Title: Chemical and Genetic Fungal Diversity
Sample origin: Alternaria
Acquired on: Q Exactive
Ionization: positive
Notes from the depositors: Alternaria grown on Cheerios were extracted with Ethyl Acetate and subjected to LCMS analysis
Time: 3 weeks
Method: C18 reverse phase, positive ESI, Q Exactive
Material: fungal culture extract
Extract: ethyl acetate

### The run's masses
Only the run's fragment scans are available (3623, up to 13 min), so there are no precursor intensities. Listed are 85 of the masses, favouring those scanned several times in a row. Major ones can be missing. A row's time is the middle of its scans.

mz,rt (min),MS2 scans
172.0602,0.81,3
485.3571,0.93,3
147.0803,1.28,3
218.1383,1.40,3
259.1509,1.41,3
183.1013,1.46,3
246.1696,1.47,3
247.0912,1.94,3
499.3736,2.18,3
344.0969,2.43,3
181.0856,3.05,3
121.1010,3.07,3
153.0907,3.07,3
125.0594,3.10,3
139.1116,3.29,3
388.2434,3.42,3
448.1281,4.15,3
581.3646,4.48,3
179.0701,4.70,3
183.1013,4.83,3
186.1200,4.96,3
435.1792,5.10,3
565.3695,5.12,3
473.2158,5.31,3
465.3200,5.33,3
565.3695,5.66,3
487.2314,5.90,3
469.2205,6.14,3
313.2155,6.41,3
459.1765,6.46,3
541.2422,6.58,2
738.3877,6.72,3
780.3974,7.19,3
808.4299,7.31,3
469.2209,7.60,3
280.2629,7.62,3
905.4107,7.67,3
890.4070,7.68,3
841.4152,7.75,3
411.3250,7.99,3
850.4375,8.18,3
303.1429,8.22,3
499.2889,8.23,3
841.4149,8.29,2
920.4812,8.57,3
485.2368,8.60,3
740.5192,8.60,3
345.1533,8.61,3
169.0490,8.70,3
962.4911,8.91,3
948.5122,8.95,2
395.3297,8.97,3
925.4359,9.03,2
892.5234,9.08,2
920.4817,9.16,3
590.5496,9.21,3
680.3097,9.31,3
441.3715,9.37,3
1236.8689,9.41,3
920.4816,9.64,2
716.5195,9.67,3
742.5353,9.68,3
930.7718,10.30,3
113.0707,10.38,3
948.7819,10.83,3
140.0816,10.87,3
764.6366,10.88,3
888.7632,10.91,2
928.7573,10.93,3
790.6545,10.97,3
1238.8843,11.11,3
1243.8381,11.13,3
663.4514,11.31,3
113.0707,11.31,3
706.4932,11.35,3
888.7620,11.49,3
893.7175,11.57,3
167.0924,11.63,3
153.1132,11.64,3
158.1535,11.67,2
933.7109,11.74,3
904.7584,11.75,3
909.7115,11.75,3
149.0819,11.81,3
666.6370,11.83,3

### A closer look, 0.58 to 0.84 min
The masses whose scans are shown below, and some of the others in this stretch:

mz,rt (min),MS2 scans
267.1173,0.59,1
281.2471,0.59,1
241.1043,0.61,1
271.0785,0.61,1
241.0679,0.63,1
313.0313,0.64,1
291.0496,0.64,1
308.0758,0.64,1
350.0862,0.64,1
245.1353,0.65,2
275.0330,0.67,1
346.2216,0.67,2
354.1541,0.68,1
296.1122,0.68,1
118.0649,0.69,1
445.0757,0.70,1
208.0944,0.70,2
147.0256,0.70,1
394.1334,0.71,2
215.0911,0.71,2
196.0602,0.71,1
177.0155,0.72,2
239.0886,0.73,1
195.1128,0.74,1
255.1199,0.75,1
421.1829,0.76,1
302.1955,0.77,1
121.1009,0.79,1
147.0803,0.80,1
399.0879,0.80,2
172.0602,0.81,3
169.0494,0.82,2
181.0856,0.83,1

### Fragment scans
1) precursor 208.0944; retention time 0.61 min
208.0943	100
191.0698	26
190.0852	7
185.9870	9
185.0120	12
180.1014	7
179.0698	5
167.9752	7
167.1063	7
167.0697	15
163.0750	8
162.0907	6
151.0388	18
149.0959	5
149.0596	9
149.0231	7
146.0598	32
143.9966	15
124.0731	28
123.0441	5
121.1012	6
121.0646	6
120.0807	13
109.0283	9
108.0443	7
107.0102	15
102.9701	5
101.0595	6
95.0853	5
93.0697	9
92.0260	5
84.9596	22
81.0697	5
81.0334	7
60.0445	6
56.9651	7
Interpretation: Ion formula C9H15NNaO3+; adduct and structure open. This ion alone may not settle the call.

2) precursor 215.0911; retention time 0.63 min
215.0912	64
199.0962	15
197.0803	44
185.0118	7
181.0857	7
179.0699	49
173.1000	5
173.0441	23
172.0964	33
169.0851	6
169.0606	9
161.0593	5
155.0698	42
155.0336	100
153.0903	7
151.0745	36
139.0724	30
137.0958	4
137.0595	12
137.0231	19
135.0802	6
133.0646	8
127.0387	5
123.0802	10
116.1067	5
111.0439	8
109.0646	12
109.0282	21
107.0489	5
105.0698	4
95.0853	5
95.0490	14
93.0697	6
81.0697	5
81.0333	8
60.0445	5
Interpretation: Likely formula C10H14O5 ([M+H]+, ion C10H15O5+).
Annotated peaks: 81.0333 = C5H5O+ loss of C5H10O4 | 81.0697 = C6H9+ loss of C4H6O5 | 93.0697 = C7H9+ loss of C3H6O5 | 95.0490 = C6H7O+ loss of C4H8O4 | 95.0853 = C7H11+ loss of C3H4O5 | 105.0698 = C8H9+ loss of C2H6O5 | 107.0489 = C7H7O+ loss of C3H8O4 | 109.0282 = C6H5O2+ loss of C4H10O3 | 109.0646 = C7H9O+ loss of C3H6O4 | 111.0439 = C6H7O2+ loss of C4H8O3 | 123.0802 = C8H11O+ loss of C2H4O4 | 127.0387 = C6H7O3+ loss of C4H8O2 | 133.0646 = C9H9O+ | 135.0802 = C9H11O+ loss of CH4O4 | 137.0231 = C7H5O3+ | 137.0595 = C8H9O2+ loss of C2H6O3 | 137.0958 = C9H13O+ loss of CH2O4 | 151.0745 = C9H11O2+ loss of CH2O2 + H2O | 153.0903 = C9H13O2+ loss of CH2O3 | 155.0336 = C7H7O4+ loss of C3H8O | 155.0698 = C8H11O3+ loss of C2H4O2 | 161.0593 = C10H9O2+ loss of 3 H2O | 169.0851 = C9H13O3+ loss of CH2O2 | 173.0441 = C7H9O5+ loss of C3H6 | 179.0699 = C10H11O3+ loss of 2 H2O | 197.0803 = C10H13O4+ loss of H2O | 215.0912 = precursor

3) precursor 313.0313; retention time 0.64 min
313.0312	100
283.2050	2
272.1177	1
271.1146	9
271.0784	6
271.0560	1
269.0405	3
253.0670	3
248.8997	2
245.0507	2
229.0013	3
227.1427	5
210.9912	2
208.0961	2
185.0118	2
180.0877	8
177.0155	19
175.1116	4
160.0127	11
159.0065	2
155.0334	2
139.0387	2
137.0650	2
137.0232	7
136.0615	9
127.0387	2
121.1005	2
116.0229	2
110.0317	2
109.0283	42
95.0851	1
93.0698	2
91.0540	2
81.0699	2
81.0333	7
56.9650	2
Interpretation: Likely formula C14H10O7 ([M+Na]+, ion C14H10NaO7+). A better scan would help confirm this.
Annotated peaks: 81.0333 = C5H5O+ | 91.0540 = C7H7+ | 109.0283 = C6H5O2+ | 137.0232 = C7H5O3+ loss of C7H5NaO4 | 139.0387 = C7H7O3+ loss of C7H3NaO4 | 155.0334 = C7H7O4+ loss of C7H3NaO3 | 160.0127 = C7H5NaO3+• | 177.0155 = C7H6NaO4+ loss of C7H4O3 | 313.0312 = precursor

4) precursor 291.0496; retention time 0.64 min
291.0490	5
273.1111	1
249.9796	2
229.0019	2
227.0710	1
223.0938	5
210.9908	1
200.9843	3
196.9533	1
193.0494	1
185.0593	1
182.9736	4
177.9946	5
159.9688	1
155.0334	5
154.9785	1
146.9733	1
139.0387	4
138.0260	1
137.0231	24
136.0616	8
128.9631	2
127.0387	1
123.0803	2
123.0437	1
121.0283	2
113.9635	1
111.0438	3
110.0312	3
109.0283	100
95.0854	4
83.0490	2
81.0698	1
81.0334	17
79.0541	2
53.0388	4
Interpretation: Comes out with scan 3, and the two masses fit one molecule, C14H10O7, as [M+Na]+ there and [M+H]+ here. The ion is then C14H11O7+.
Annotated peaks: 53.0388 = C4H5+ | 81.0334 = C5H5O+ | 109.0283 = C6H5O2+ loss of C8H6O5 | 137.0231 = C7H5O3+ loss of C7H6O4 | 155.0334 = C7H7O4+ loss of C7H4O3 | 291.0490 = precursor

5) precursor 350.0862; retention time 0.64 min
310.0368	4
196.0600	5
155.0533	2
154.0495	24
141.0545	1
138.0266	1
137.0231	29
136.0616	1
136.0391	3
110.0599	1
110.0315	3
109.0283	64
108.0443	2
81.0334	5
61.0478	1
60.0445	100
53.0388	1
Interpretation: Ion formula probably C16H16NO8+.
Annotated peaks: 60.0445 = C2H6NO+ | 81.0334 = C5H5O+ | 109.0283 = C6H5O2+ | 137.0231 = C7H5O3+ | 154.0495 = C7H8NO3+ loss of C9H8O5 | 196.0600 = C9H10NO4+ loss of C7H6O4

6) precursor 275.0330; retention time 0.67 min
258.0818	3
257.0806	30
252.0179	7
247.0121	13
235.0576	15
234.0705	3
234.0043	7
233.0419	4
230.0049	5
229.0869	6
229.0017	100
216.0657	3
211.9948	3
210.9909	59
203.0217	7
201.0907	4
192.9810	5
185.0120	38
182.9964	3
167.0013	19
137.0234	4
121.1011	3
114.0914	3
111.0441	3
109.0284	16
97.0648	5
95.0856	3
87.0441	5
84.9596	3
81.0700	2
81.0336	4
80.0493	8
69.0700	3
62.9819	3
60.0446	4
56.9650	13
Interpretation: By mass alone: 109.0284 C6H5O2+, 97.0648 C6H9O+, 80.0493 C5H6N+. No confident formula. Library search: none.

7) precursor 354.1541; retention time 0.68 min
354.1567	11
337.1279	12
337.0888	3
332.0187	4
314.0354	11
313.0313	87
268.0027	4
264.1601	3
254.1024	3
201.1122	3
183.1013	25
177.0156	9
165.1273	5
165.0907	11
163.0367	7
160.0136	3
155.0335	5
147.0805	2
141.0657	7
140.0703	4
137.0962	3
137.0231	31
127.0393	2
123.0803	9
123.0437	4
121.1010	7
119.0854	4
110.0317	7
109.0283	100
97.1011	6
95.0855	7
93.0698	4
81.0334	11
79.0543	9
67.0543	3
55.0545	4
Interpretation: Likely formula C17H20O7 ([M+NH4]+, ion C17H24NO7+).
Annotated peaks: 55.0545 = C4H7+ | 79.0543 = C6H7+ | 81.0334 = C5H5O+ | 93.0698 = C7H9+ | 95.0855 = C7H11+ | 97.1011 = C7H13+ | 109.0283 = C6H5O2+ | 121.1010 = C9H13+ | 123.0437 = C7H7O2+ | 123.0803 = C8H11O+ | 137.0231 = C7H5O3+ | 155.0335 = C7H7O4+ loss of C10H17NO3 | 165.0907 = C10H13O2+ loss of C7H11NO5 | 165.1273 = C11H17O+ loss of C6H7NO6 | 183.1013 = C10H15O3+ loss of C7H9NO4 | 337.1279 = C17H21O7+ loss of NH3 | 354.1567 = precursor

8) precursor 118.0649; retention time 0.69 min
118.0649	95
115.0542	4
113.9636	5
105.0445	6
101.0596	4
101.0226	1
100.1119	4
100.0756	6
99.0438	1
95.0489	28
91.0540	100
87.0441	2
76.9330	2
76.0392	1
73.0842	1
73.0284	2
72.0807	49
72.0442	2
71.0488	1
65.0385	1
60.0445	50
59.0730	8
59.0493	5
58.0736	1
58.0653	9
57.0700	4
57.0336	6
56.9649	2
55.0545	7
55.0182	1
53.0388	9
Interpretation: Ion formula probably C8H8N+.

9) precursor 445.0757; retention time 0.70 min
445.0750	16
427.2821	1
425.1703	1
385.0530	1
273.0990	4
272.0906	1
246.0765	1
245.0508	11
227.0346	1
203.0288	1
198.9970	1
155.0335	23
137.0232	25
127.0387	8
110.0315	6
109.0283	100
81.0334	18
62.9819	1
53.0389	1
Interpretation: By mass alone: 155.0335 C7H7O4+, 127.0387 C6H7O3+, 109.0283 C6H5O2+, 81.0334 C5H5O+. No confident formula. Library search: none.

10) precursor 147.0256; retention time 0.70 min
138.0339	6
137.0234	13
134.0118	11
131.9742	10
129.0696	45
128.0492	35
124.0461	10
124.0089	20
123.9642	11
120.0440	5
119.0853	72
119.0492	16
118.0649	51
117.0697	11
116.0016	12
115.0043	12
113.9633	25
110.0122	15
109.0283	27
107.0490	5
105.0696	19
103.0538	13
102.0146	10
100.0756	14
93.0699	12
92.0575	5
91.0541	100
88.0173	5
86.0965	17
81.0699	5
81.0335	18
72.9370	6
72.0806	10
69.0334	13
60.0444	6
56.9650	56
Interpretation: No confident formula. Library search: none.

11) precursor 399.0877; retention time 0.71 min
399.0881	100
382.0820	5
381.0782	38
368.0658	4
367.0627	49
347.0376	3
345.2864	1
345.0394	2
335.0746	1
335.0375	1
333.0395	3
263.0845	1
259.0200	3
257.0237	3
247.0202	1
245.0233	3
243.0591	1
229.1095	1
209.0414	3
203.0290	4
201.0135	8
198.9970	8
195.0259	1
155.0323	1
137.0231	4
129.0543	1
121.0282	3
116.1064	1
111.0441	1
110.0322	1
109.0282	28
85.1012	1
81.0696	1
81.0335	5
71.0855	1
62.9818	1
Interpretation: Neutral losses: H2O to 381.0782, CH4O to 367.0627. By mass alone: 109.0282 C6H5O2+, 81.0335 C5H5O+. Candidate ion formulas, none certain: C16H20ClN4O4S+, score 0.11. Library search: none.

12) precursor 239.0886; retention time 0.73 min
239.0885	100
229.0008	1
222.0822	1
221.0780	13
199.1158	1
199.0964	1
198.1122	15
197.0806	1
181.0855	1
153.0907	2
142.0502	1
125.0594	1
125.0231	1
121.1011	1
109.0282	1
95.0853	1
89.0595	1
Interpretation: Ion formula C10H16NaO5+; adduct and structure open. This ion alone may not settle the call.

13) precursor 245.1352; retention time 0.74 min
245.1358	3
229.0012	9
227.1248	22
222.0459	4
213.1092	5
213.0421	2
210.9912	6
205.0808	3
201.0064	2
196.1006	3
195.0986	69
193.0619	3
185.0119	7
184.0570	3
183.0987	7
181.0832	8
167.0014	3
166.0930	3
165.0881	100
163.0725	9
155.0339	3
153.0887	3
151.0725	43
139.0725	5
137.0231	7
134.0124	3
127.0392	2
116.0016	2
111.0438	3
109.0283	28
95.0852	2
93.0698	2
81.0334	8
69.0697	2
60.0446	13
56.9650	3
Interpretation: Ion formula probably C8H17N6O3+.
Annotated peaks: 60.0446 = C2H6NO+ loss of C6H11N5O2 | 163.0725 = C6H7N6+ | 165.0881 = C6H9N6+ | 181.0832 = C6H9N6O+ | 183.0987 = C6H11N6O+ loss of C2H6O2 | 195.0986 = C7H11N6O+ | 213.1092 = C7H13N6O2+ loss of CH4O | 227.1248 = C8H15N6O2+ loss of H2O | 245.1358 = precursor

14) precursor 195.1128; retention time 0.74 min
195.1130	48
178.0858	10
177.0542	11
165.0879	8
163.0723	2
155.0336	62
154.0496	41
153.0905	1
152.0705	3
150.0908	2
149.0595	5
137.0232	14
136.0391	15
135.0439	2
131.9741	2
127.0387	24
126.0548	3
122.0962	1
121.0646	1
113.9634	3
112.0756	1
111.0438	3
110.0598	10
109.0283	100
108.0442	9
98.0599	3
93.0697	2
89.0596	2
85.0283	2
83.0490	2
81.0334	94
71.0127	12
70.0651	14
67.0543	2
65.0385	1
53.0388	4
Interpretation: Ion formula probably C10H15N2O2+.
Annotated peaks: 70.0651 = C4H8N+ loss of C6H7NO2 | 71.0127 = C3H3O2+ loss of C7H12N2 | 81.0334 = C5H5O+ loss of C5H10N2O | 108.0442 = C6H6NO+ loss of C4H9NO | 109.0283 = C6H5O2+ loss of C4H10N2 | 110.0598 = C6H8NO+ loss of C4H7NO | 136.0391 = C7H6NO2+ loss of C3H9N | 149.0595 = C9H9O2+ loss of CH6N2 | 178.0858 = C10H12NO2+ loss of NH3 | 195.1130 = precursor

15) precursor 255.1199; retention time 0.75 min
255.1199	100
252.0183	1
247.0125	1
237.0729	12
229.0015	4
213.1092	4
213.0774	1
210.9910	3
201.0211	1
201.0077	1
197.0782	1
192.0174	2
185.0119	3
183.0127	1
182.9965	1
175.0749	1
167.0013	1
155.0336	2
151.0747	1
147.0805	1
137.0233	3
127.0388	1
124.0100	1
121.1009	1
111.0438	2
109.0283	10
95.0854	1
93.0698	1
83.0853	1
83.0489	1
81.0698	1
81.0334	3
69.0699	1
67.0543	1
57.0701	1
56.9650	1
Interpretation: Ion formula C11H20NaO5+; adduct and structure open. This ion alone may not settle the call.

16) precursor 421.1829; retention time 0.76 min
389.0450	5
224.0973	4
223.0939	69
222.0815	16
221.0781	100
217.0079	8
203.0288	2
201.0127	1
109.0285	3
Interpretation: Likely formula C20H30O8 ([M+Na]+, ion C20H30NaO8+). Class: Macrolides and analogues.
Chance of each structure for C20H30O8 [M+Na]+: CC(O)CC1CCC(=O)C=CC(=O)OC(CC(C)O)CCC(O)C=CC(=O)O1 (in silico): 0.17 | other: 0.83
Annotated peaks: 221.0781 = C10H14NaO4+ | 223.0939 = C10H16NaO4+ loss of C10H14O4

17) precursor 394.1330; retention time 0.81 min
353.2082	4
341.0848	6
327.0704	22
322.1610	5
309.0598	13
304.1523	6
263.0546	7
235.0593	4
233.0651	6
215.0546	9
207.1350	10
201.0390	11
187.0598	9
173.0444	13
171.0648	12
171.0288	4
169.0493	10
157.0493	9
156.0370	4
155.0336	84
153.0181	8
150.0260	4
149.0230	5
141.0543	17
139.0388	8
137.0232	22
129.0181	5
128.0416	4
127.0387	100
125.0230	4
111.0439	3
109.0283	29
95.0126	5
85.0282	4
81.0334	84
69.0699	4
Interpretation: Ion formula C15H24NO11+; adduct and structure open.
Annotated peaks: 81.0334 = C5H5O+ | 95.0126 = C5H3O2+ | 109.0283 = C6H5O2+ | 127.0387 = C6H7O3+ | 129.0181 = C5H5O4+ | 137.0232 = C7H5O3+ | 139.0388 = C7H7O3+ | 141.0543 = C7H9O3+ | 149.0230 = C8H5O3+ | 153.0181 = C7H5O4+ | 155.0336 = C7H7O4+ | 157.0493 = C7H9O4+ | 169.0493 = C8H9O4+ | 171.0288 = C7H7O5+ | 171.0648 = C8H11O4+ | 173.0444 = C7H9O5+ | 187.0598 = C8H11O5+ | 201.0390 = C8H9O6+ loss of C7H15NO5 | 215.0546 = C9H11O6+ loss of C6H13NO5 | 233.0651 = C9H13O7+ loss of C6H11NO4 | 263.0546 = C13H11O6+ | 309.0598 = C14H13O8+ | 327.0704 = C14H15O9+

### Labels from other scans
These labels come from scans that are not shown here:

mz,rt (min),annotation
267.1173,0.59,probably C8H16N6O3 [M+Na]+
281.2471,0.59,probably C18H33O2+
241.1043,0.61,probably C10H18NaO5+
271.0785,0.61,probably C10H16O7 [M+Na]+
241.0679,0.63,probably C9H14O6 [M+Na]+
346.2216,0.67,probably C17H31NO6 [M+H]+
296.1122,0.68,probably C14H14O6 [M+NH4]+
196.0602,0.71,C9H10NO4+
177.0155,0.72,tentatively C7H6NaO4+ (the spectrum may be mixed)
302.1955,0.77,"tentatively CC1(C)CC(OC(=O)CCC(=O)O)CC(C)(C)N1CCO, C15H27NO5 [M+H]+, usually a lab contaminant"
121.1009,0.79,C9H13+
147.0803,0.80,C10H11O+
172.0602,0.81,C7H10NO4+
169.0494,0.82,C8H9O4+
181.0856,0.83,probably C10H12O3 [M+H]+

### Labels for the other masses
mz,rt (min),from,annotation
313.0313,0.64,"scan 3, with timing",probably [M+Na]+ of the molecule that gives 291.0496 (C14H10O7)
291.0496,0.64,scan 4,probably C14H10O7 [M+H]+
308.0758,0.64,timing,probably [M+NH4]+ of the molecule that gives 291.0496 (C14H10O7)
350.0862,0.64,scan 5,tentatively C16H16NO8+
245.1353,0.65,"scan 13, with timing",probably [M+H]+ of the molecule that gives 267.1173 (C8H16N6O3)
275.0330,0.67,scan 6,unknown
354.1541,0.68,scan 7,probably C17H20O7 [M+NH4]+
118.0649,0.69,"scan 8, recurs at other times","tentatively C8H8N+ (perhaps background, or a peak's tail)"
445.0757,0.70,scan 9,unknown
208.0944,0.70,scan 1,probably C9H15NNaO3+
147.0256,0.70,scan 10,unknown
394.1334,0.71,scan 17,C15H24NO11+
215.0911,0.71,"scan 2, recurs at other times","probably C10H14O5 [M+H]+ (perhaps background, or a peak's tail)"
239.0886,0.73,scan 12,probably C10H16NaO5+
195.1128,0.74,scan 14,tentatively C10H15N2O2+
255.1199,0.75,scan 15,probably C11H20NaO5+
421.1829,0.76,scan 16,probably C20H30O8 [M+Na]+
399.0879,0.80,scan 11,unknown

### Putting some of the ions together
- At 0.59 min, 2 masses probably come from one molecule, C8H16N6O3: 267.1173 [M+Na]+ and 245.1353 [M+H]+.
- At 0.64 min, 3 masses probably come from one molecule, C14H10O7: 291.0496 [M+H]+, 313.0313 [M+Na]+ and 308.0758 [M+NH4]+.